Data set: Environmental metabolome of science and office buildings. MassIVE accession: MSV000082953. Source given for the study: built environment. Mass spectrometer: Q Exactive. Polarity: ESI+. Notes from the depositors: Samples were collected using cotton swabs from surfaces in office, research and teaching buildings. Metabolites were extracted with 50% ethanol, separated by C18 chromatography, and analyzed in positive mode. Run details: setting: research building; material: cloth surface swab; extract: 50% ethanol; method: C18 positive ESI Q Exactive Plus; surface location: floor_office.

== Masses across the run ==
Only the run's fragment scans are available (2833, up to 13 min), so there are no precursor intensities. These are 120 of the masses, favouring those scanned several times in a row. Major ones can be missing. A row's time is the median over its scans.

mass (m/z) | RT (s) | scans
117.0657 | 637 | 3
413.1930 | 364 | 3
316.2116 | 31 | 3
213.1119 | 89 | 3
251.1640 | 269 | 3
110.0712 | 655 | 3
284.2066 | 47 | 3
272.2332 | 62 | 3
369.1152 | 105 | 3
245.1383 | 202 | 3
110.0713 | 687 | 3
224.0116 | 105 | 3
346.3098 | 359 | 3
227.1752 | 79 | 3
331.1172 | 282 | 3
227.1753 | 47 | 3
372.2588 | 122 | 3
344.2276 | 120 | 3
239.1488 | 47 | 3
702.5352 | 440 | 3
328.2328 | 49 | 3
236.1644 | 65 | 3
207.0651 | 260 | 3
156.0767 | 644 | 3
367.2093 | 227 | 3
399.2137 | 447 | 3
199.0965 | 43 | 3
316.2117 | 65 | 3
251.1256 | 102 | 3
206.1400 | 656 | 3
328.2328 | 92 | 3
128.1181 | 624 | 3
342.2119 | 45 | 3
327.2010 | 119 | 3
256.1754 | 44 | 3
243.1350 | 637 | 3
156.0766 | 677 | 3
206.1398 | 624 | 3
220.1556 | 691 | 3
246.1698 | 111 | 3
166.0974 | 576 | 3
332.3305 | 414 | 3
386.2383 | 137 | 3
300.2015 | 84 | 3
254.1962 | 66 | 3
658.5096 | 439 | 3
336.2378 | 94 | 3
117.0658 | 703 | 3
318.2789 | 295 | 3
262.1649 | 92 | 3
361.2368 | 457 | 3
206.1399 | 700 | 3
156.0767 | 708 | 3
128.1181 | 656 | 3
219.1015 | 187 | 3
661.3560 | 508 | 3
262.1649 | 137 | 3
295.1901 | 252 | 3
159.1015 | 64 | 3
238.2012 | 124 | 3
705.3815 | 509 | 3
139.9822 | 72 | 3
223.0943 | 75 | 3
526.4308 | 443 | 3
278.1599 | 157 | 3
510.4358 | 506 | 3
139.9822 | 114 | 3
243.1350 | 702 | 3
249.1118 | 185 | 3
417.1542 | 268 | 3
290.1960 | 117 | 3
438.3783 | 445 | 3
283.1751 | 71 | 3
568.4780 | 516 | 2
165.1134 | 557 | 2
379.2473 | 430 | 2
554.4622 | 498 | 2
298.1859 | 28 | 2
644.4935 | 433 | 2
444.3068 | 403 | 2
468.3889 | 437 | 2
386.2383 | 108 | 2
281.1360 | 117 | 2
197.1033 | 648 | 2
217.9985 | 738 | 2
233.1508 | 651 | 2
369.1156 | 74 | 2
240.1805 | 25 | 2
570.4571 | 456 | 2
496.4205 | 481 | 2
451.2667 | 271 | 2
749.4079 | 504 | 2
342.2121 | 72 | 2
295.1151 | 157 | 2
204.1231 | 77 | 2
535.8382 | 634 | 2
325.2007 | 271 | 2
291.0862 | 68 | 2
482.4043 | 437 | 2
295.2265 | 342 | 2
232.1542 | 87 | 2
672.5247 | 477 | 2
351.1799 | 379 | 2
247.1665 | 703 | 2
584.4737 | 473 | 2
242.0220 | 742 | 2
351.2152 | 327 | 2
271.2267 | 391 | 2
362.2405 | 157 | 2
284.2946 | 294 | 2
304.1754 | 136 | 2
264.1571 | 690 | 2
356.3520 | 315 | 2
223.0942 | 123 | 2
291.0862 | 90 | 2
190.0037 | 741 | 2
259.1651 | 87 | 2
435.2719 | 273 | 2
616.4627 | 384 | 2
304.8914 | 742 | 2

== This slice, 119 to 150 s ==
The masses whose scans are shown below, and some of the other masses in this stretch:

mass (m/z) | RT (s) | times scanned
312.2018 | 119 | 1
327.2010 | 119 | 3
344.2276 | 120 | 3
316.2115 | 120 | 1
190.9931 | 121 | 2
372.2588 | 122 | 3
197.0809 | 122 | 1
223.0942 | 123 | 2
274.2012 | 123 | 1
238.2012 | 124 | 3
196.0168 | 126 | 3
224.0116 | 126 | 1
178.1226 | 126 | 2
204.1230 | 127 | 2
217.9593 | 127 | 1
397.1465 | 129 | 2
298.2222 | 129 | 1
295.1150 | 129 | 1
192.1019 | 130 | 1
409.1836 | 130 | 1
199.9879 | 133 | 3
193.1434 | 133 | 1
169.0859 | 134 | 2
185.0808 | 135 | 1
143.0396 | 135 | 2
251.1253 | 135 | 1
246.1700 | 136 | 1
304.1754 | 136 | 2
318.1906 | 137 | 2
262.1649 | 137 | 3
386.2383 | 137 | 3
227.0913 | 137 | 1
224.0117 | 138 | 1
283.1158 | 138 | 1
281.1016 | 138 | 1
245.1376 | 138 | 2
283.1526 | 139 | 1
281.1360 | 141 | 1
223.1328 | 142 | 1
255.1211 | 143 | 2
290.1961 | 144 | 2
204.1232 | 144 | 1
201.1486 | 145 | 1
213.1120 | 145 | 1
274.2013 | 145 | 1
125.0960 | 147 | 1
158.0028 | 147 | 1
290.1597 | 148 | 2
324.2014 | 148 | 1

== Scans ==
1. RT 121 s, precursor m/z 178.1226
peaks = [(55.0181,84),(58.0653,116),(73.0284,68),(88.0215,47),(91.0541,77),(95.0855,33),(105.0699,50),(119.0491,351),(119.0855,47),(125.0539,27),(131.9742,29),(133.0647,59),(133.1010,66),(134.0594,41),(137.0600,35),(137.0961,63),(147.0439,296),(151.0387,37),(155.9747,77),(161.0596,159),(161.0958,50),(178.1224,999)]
Ion formula C11H16NO+; adduct and structure open.
Peak assignments:
m/z 55.0181 C3H3O+ (C8H13N lost)
m/z 58.0653 C3H8N+ (C8H8O lost)
m/z 91.0541 C7H7+ (C4H9NO lost)
m/z 95.0855 C7H11+ (C4H5NO lost)
m/z 105.0699 C8H9+ (C3H7NO lost)
m/z 119.0491 C8H7O+ (C3H9N lost)
m/z 119.0855 C9H11+ (C2H5NO lost)
m/z 133.0647 C9H9O+ (C2H7N lost)
m/z 133.1010 C10H13+ (CH3NO lost)
m/z 134.0594 C8H8NO+ (C3H8 lost)
m/z 137.0961 C9H13O+ (C2H3N lost)
m/z 161.0958 C11H13O+ (NH3 lost)
m/z 178.1224 C11H16NO+ precursor
Candidates for C11H16NO [M]+, with the chance of each:
0.33 trimethyl(phenacyl)azanium, C[N+](C)(C)CC(=O)c1ccccc1
0.67 something else

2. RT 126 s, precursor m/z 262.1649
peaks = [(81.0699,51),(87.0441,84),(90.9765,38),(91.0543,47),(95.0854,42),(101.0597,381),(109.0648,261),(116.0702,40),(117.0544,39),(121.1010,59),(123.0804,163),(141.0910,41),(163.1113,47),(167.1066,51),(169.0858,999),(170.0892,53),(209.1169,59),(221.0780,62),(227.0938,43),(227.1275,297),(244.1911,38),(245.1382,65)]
Ion C12H24NO5+, likely [M+NH4]+ of C12H20O5; structure open.
Peak assignments:
m/z 81.0699 C6H9+ (C6H15NO5 lost)
m/z 87.0441 C4H7O2+ (C8H17NO3 lost)
m/z 91.0543 C7H7+
m/z 95.0854 C7H11+ (C5H13NO5 lost)
m/z 101.0597 C5H9O2+ (C7H15NO3 lost)
m/z 109.0648 C7H9O+
m/z 121.1010 C9H13+
m/z 123.0804 C8H11O+
m/z 141.0910 C8H13O2+ (C4H11NO3 lost)
m/z 163.1113 C11H15O+
m/z 167.1066 C10H15O2+
m/z 169.0858 C9H13O3+
m/z 209.1169 C12H17O3+ (2 H2O + NH3 lost)
m/z 227.1275 C12H19O4+ (H2O + NH3 lost)
m/z 245.1382 C12H21O5+ (NH3 lost)

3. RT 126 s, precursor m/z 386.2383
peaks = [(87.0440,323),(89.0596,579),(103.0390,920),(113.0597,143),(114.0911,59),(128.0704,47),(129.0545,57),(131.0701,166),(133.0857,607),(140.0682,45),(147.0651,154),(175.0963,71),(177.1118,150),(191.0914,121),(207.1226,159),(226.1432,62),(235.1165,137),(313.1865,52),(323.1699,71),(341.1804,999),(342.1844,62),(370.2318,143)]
Ion C16H36NO9+, likely [M+NH4]+ of C16H32O9; structure open.
Peak assignments:
m/z 87.0440 C4H7O2+
m/z 89.0596 C4H9O2+
m/z 103.0390 C4H7O3+
m/z 113.0597 C6H9O2+
m/z 129.0545 C6H9O3+
m/z 131.0701 C6H11O3+
m/z 133.0857 C6H13O3+
m/z 147.0651 C6H11O4+
m/z 175.0963 C8H15O4+
m/z 177.1118 C8H17O4+
m/z 191.0914 C8H15O5+
m/z 207.1226 C9H19O5+ (C7H17NO4 lost)
m/z 313.1865 C13H29O8+ (C3H7NO lost)
m/z 323.1699 C14H27O8+
m/z 341.1804 C14H29O9+ (C2H7N lost)
Candidates for C16H32O9 [M+NH4]+, with the chance of each:
0.14 CCOC(=O)COCCOCCOCCOCCOCCOCCO
0.86 something else

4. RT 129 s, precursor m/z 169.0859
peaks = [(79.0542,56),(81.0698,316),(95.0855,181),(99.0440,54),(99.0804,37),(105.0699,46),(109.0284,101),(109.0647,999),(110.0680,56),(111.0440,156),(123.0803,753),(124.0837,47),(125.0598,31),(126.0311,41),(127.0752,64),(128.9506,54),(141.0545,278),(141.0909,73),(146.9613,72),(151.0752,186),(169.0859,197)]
Ion formula C9H13O3+; adduct and structure open.
Peak assignments:
m/z 79.0542 C6H7+ (C3H6O3 lost)
m/z 81.0698 C6H9+ (C3H4O3 lost)
m/z 95.0855 C7H11+ (C2H2O3 lost)
m/z 99.0440 C5H7O2+ (C4H6O lost)
m/z 105.0699 C8H9+ (CH2O2 + H2O lost)
m/z 109.0284 C6H5O2+ (C3H8O lost)
m/z 109.0647 C7H9O+ (C2H4O2 lost)
m/z 111.0440 C6H7O2+ (C3H6O lost)
m/z 123.0803 C8H11O+ (CH2O2 lost)
m/z 127.0752 C7H11O2+ (C2H2O lost)
m/z 141.0545 C7H9O3+ (C2H4 lost)
m/z 141.0909 C8H13O2+ (CO lost)
m/z 151.0752 C9H11O2+ (H2O lost)
m/z 169.0859 C9H13O3+ precursor

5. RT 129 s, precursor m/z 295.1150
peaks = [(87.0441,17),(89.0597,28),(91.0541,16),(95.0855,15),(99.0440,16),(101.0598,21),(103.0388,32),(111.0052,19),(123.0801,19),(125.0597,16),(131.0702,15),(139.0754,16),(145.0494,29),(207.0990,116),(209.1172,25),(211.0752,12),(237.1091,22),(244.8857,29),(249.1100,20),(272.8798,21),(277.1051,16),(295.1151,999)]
Ion C13H20NaO6+, likely [M+Na]+ of C13H20O6; structure open.
Peak assignments:
m/z 87.0441 C4H7O2+
m/z 89.0597 C4H9O2+
m/z 91.0541 C7H7+
m/z 95.0855 C7H11+
m/z 99.0440 C5H7O2+ (C8H13NaO4 lost)
m/z 101.0598 C5H9O2+ (C8H11NaO4 lost)
m/z 103.0388 C4H7O3+ (C9H13NaO3 lost)
m/z 111.0052 C3H4NaO3+ (C10H16O3 lost)
m/z 123.0801 C8H11O+ (C5H9NaO5 lost)
m/z 125.0597 C7H9O2+ (C6H11NaO4 lost)
m/z 131.0702 C6H11O3+ (C7H9NaO3 lost)
m/z 139.0754 C8H11O2+ (C5H9NaO4 lost)
m/z 145.0494 C6H9O4+ (C7H11NaO2 lost)
m/z 207.0990 C10H16NaO3+ (C3H4O3 lost)
m/z 209.1172 C12H17O3+ (CH3NaO3 lost)
m/z 237.1091 C11H18NaO4+ (C2H2O2 lost)
m/z 249.1100 C12H18NaO4+ (CH2O2 lost)
m/z 277.1051 C13H18NaO5+ (H2O lost)
m/z 295.1151 C13H20NaO6+ precursor

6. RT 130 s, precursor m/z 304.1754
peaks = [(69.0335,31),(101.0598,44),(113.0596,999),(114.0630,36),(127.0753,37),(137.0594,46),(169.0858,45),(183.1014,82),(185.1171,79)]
Ion formula C14H26NO6+; adduct and structure open.
Peak assignments:
m/z 101.0598 C5H9O2+
m/z 113.0596 C6H9O2+ (C8H17NO4 lost)
m/z 137.0594 C8H9O2+
m/z 169.0858 C9H13O3+ (C5H13NO3 lost)
m/z 183.1014 C10H15O3+ (C4H11NO3 lost)
m/z 185.1171 C10H17O3+ (C4H9NO3 lost)

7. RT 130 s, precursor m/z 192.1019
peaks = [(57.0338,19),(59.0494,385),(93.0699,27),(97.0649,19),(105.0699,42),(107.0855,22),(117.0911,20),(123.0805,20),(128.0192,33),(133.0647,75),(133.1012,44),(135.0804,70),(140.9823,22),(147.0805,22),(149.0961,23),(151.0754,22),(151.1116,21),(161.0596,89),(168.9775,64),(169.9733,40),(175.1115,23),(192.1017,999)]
Ion formula C11H14NO2+; adduct and structure open.
Peak assignments:
m/z 57.0338 C3H5O+ (C8H9NO lost)
m/z 59.0494 C3H7O+ (C8H7NO lost)
m/z 93.0699 C7H9+ (C4H5NO2 lost)
m/z 97.0649 C6H9O+ (C5H5NO lost)
m/z 105.0699 C8H9+ (C3H5NO2 lost)
m/z 107.0855 C8H11+ (C3H3NO2 lost)
m/z 123.0805 C8H11O+ (C3H3NO lost)
m/z 133.0647 C9H9O+ (C2H5NO lost)
m/z 133.1012 C10H13+ (CHNO2 lost)
m/z 135.0804 C9H11O+ (C2H3NO lost)
m/z 147.0805 C10H11O+ (CH3NO lost)
m/z 149.0961 C10H13O+ (HNCO lost)
m/z 151.0754 C9H11O2+ (C2H3N lost)
m/z 161.0596 C10H9O2+ (CH5N lost)
m/z 192.1017 C11H14NO2+ precursor

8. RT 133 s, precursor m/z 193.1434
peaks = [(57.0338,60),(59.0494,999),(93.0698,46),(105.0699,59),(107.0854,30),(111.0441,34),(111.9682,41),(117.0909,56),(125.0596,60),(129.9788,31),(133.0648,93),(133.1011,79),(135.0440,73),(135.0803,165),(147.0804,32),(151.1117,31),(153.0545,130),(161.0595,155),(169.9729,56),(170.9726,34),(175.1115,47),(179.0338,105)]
Ion C9H21O4+, likely [M+H]+ of C9H20O4; structure open.
Peak assignments:
m/z 57.0338 C3H5O+
m/z 59.0494 C3H7O+ (C6H14O3 lost)
m/z 93.0698 C7H9+
m/z 105.0699 C8H9+
m/z 117.0909 C6H13O2+ (C3H8O2 lost)
Candidates for C9H20O4 [M+H]+, with the chance of each:
0.11 2-[2-(2-hydroxypropoxy)propoxy]propan-1-ol, CC(O)COC(C)COC(C)CO
0.89 something else

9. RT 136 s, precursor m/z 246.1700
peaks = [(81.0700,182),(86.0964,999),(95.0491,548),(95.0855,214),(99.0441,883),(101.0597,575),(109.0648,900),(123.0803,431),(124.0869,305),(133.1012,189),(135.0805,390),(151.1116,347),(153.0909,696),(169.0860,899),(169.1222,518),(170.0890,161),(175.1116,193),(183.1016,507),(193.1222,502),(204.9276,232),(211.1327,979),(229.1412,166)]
Ion formula C12H24NO4+; adduct and structure open.
Peak assignments:
m/z 81.0700 C6H9+ (C6H15NO4 lost)
m/z 95.0491 C6H7O+
m/z 95.0855 C7H11+ (C5H13NO4 lost)
m/z 99.0441 C5H7O2+ (C7H17NO2 lost)
m/z 101.0597 C5H9O2+ (C7H15NO2 lost)
m/z 109.0648 C7H9O+
m/z 123.0803 C8H11O+
m/z 133.1012 C10H13+
m/z 135.0805 C9H11O+
m/z 151.1116 C10H15O+
m/z 153.0909 C9H13O2+
m/z 169.0860 C9H13O3+
m/z 169.1222 C10H17O2+ (C2H7NO2 lost)
m/z 175.1116 C12H15O+
m/z 183.1016 C10H15O3+
m/z 193.1222 C12H17O2+ (2 H2O + NH3 lost)
m/z 211.1327 C12H19O3+ (H2O + NH3 lost)

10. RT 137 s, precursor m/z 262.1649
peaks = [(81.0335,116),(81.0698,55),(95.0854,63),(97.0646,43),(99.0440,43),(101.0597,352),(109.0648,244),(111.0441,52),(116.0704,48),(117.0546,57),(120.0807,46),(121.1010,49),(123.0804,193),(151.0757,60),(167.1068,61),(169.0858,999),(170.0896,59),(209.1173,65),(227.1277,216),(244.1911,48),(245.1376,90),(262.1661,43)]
Ion C12H24NO5+, likely [M+NH4]+ of C12H20O5; structure open.
Peak assignments:
m/z 81.0335 C5H5O+
m/z 81.0698 C6H9+ (C6H15NO5 lost)
m/z 95.0854 C7H11+ (C5H13NO5 lost)
m/z 97.0646 C6H9O+ (C6H15NO4 lost)
m/z 99.0440 C5H7O2+ (C7H17NO3 lost)
m/z 101.0597 C5H9O2+ (C7H15NO3 lost)
m/z 109.0648 C7H9O+
m/z 111.0441 C6H7O2+
m/z 117.0546 C5H9O3+ (C7H15NO2 lost)
m/z 121.1010 C9H13+
m/z 123.0804 C8H11O+
m/z 151.0757 C9H11O2+
m/z 167.1068 C10H15O2+
m/z 169.0858 C9H13O3+
m/z 209.1173 C12H17O3+ (2 H2O + NH3 lost)
m/z 227.1277 C12H19O4+ (H2O + NH3 lost)
m/z 245.1376 C12H21O5+ (NH3 lost)
m/z 262.1661 C12H24NO5+ precursor

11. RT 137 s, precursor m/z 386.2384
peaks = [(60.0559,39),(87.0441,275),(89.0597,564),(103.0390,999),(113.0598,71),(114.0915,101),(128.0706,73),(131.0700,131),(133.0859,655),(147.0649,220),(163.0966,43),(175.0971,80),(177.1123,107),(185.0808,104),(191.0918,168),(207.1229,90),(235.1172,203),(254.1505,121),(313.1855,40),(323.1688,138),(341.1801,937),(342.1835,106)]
Losses from the precursor: C2H7N to 341.1801. Small ions: 133.0859 C6H13O3+, 131.0700 C6H11O3+, 128.0706 C6H10NO2+, 114.0915 C6H12NO+, 113.0598 C6H9O2+, 103.0390 C4H7O3+, 89.0597 C4H9O2+, 87.0441 C4H7O2+. Commonly read as 133.0859 (polyethylene glycol unit), 89.0597 (polyethylene glycol unit), though other structures fit. Tentative formulas, best first: C16H36NO9+, score 0.46. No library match.

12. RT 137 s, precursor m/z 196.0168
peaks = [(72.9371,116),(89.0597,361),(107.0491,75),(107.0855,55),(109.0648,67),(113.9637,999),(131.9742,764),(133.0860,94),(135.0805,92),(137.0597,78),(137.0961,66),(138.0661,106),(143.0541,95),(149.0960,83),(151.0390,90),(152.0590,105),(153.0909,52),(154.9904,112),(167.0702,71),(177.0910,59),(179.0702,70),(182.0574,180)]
Probably not a sample metabolite as such: iron adduct ion, FeC6H10N3O+.

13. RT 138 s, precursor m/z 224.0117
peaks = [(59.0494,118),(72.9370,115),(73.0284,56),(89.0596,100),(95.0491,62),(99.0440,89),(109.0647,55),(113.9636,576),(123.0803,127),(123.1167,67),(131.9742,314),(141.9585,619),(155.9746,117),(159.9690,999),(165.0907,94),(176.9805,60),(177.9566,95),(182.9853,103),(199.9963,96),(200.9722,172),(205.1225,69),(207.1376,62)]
Probably not a sample metabolite as such: iron adduct ion, FeC7H10N3O2+.

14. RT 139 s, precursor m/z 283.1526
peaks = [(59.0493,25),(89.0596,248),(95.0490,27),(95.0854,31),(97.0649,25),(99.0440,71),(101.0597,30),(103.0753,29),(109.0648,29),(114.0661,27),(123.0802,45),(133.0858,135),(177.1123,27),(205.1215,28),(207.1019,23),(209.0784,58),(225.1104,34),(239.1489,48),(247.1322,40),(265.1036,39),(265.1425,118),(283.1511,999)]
Losses from the precursor: H2O to 265.1425, 2 H2O to 247.1322. Small ions: 133.0858 C6H13O3+, 123.0802 C8H11O+, 114.0661 C4H8N3O+, 109.0648 C7H9O+, 103.0753 C5H11O2+, 101.0597 C5H9O2+, 99.0440 C5H7O2+, 97.0649 C6H9O+, 95.0854 C7H11+, 95.0490 C6H7O+, 89.0596 C4H9O2+, 59.0493 C3H7O+. Commonly read as 133.0858 (polyethylene glycol unit), 89.0596 (polyethylene glycol unit), though other structures fit. No formula scored well. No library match.

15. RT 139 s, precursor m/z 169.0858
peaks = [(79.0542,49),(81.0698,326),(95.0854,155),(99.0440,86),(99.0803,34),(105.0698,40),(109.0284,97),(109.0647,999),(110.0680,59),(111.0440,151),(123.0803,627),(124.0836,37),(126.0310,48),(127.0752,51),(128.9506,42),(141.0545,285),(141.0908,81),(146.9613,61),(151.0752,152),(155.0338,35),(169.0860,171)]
Ion formula C9H13O3+; adduct and structure open.
Peak assignments:
m/z 79.0542 C6H7+ (C3H6O3 lost)
m/z 81.0698 C6H9+ (C3H4O3 lost)
m/z 95.0854 C7H11+ (C2H2O3 lost)
m/z 99.0440 C5H7O2+ (C4H6O lost)
m/z 109.0284 C6H5O2+ (C3H8O lost)
m/z 109.0647 C7H9O+ (C2H4O2 lost)
m/z 111.0440 C6H7O2+ (C3H6O lost)
m/z 123.0803 C8H11O+ (CH2O2 lost)
m/z 127.0752 C7H11O2+ (C2H2O lost)
m/z 141.0545 C7H9O3+ (C2H4 lost)
m/z 141.0908 C8H13O2+ (CO lost)
m/z 151.0752 C9H11O2+ (H2O lost)
m/z 169.0860 C9H13O3+ precursor

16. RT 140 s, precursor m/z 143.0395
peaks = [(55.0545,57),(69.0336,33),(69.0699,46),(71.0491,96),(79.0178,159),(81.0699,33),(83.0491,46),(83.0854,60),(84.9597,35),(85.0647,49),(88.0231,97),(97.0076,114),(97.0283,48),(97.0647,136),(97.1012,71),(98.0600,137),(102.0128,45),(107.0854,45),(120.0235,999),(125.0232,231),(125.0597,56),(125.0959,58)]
Small ions: 98.0600 C5H8NO+, 97.0647 C6H9O+, 71.0491 C4H7O+. No formula scored well. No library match.

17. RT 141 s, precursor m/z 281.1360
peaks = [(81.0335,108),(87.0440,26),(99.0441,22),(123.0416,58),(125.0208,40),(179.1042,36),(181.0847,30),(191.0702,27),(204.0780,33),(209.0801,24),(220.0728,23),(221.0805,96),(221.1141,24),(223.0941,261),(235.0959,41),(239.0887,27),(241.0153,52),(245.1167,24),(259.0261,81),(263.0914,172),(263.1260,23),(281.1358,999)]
Best ion formula, uncertain: C13H22NaO5+. The call may need more than this one scan.
Peak assignments:
m/z 81.0335 C5H5O+
m/z 87.0440 C4H7O2+ (C9H15NaO3 lost)
m/z 99.0441 C5H7O2+ (C8H15NaO3 lost)
m/z 123.0416 C5H8NaO2+ (C8H14O3 lost)
m/z 125.0208 C4H6NaO3+ (C9H16O2 lost)
m/z 179.1042 C9H16NaO2+ (C4H6O3 lost)
m/z 221.1141 C11H18NaO3+ (C2H4O2 lost)
m/z 223.0941 C10H16NaO4+ (C3H6O lost)
m/z 239.0887 C10H16NaO5+ (C3H6 lost)
m/z 263.1260 C13H20NaO4+ (H2O lost)
m/z 281.1358 C13H22NaO5+ precursor

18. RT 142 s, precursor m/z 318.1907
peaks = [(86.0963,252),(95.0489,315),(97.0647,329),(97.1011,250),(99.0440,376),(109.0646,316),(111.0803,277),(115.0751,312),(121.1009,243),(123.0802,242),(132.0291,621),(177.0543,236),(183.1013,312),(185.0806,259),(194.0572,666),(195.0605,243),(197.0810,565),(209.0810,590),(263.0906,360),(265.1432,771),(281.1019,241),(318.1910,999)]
Best ion formula, uncertain: C15H28NO6+. This ion alone may not settle the call.
Peak assignments:
m/z 95.0489 C6H7O+
m/z 97.0647 C6H9O+
m/z 97.1011 C7H13+
m/z 99.0440 C5H7O2+
m/z 109.0646 C7H9O+
m/z 111.0803 C7H11O+
m/z 115.0751 C6H11O2+
m/z 121.1009 C9H13+ (C6H15NO6 lost)
m/z 123.0802 C8H11O+ (C7H17NO5 lost)
m/z 183.1013 C10H15O3+ (C5H13NO3 lost)
m/z 185.0806 C9H13O4+ (C6H15NO2 lost)
m/z 265.1432 C15H21O4+ (2 H2O + NH3 lost)
m/z 318.1910 C15H28NO6+ precursor

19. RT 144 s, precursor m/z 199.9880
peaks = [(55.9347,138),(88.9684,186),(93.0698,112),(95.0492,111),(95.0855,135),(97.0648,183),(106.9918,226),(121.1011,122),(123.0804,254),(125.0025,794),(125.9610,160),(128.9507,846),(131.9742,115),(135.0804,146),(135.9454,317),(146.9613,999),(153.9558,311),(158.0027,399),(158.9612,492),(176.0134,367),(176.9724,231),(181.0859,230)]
Probably not a sample metabolite as such: iron adduct ion, FeC5H8N2O3+.

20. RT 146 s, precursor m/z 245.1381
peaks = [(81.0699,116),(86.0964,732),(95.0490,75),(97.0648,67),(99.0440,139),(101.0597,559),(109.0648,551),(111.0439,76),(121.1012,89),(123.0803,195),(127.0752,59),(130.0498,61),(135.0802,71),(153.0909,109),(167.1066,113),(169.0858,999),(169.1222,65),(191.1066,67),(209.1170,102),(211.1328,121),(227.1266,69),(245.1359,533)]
This mass peaks at the same time as that of scan 2, and the two masses fit one molecule, C12H20O5, as [M+NH4]+ there and [M+H]+ here. Without that clue: Losses from the precursor: 2 H2O to 209.1170. Small ions: 169.1222 C10H17O2+, 127.0752 C7H11O2+, 123.0803 C8H11O+, 121.1012 C9H13+, 111.0439 C6H7O2+, 109.0648 C7H9O+, 101.0597 C5H9O2+, 99.0440 C5H7O2+, 97.0648 C6H9O+, 95.0490 C6H7O+, 86.0964 C5H12N+, 81.0699 C6H9+. Commonly read as 86.0964 (leucine or isoleucine immonium), though other structures fit. No formula scored well. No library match.

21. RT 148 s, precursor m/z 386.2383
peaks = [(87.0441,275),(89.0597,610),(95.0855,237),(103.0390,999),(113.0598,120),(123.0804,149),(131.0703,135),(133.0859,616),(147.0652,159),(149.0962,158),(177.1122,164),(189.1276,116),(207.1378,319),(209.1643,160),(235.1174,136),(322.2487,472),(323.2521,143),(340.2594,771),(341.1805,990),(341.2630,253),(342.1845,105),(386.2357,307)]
Best ion formula, uncertain: C16H36NO9+.
Peak assignments:
m/z 87.0441 C4H7O2+
m/z 89.0597 C4H9O2+
m/z 95.0855 C7H11+
m/z 103.0390 C4H7O3+
m/z 113.0598 C6H9O2+
m/z 123.0804 C8H11O+
m/z 131.0703 C6H11O3+
m/z 133.0859 C6H13O3+
m/z 147.0652 C6H11O4+
m/z 149.0962 C10H13O+
m/z 177.1122 C8H17O4+
m/z 189.1276 C13H17O+
m/z 207.1378 C13H19O2+
m/z 341.1805 C14H29O9+ (C2H7N lost)
m/z 386.2357 C16H36NO9+ precursor

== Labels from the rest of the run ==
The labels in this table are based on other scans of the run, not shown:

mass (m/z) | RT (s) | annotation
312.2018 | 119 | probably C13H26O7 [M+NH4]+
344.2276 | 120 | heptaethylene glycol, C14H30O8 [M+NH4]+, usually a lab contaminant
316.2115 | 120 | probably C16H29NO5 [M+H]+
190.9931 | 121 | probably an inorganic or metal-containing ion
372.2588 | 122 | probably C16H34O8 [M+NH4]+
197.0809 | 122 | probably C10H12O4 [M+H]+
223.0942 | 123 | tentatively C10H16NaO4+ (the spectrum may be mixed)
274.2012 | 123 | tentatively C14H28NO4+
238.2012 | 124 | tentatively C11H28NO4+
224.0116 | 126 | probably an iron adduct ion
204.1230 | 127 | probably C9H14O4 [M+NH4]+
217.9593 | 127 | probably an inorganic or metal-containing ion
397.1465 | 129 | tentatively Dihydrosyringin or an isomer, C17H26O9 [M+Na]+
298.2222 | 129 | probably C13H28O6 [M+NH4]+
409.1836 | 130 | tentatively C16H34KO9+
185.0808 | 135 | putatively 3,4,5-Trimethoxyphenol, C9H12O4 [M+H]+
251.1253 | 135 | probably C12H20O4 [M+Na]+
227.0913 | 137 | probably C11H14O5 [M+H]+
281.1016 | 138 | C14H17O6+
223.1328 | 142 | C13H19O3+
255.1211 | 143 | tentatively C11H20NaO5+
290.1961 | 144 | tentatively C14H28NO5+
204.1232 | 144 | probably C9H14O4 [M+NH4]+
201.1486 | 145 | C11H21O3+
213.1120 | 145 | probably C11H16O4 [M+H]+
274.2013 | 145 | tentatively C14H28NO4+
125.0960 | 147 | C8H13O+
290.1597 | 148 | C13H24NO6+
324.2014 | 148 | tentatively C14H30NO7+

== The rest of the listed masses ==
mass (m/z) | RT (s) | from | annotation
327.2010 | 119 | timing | probably [M+H]+ of the molecule that gives 344.2276 (heptaethylene glycol), usually a lab contaminant
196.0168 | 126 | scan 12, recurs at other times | probably an iron adduct ion (perhaps background, or a peak's tail)
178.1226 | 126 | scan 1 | C11H16NO+
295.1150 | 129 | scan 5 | probably C13H20O6 [M+Na]+
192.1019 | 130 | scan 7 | C11H14NO2+
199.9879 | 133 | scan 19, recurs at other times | probably an iron adduct ion (perhaps background, or a peak's tail)
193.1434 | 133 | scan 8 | probably C9H20O4 [M+H]+
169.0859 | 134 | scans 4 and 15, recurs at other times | C9H13O3+ (perhaps background, or a peak's tail)
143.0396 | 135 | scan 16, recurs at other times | not assigned (perhaps background, or a peak's tail)
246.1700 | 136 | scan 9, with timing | probably [M+NH4]+ of the molecule that gives 251.1253 (C12H20O4)
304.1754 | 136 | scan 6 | C14H26NO6+
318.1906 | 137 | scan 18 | tentatively C15H28NO6+
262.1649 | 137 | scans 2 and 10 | probably C12H20O5 [M+NH4]+
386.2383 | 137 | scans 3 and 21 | probably C16H32O9 [M+NH4]+
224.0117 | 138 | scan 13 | probably an iron adduct ion
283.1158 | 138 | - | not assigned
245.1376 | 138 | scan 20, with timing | probably [M+H]+ of the molecule that gives 262.1649 (C12H20O5)
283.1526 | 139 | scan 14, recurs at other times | not assigned (perhaps background, or a peak's tail)
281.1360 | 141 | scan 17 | tentatively C13H22NaO5+
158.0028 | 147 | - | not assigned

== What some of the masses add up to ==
- At 120 s, 2 masses probably come from one molecule, heptaethylene glycol (C14H30O8), usually a lab contaminant: 344.2276 [M+NH4]+ and 327.2010 [M+H]+.
- At 135 s, 2 masses probably come from one molecule, C12H20O4: 251.1253 [M+Na]+ and 246.1700 [M+NH4]+.
- At 137 s, 2 masses probably come from one molecule, C12H20O5: 262.1649 [M+NH4]+ and 245.1376 [M+H]+.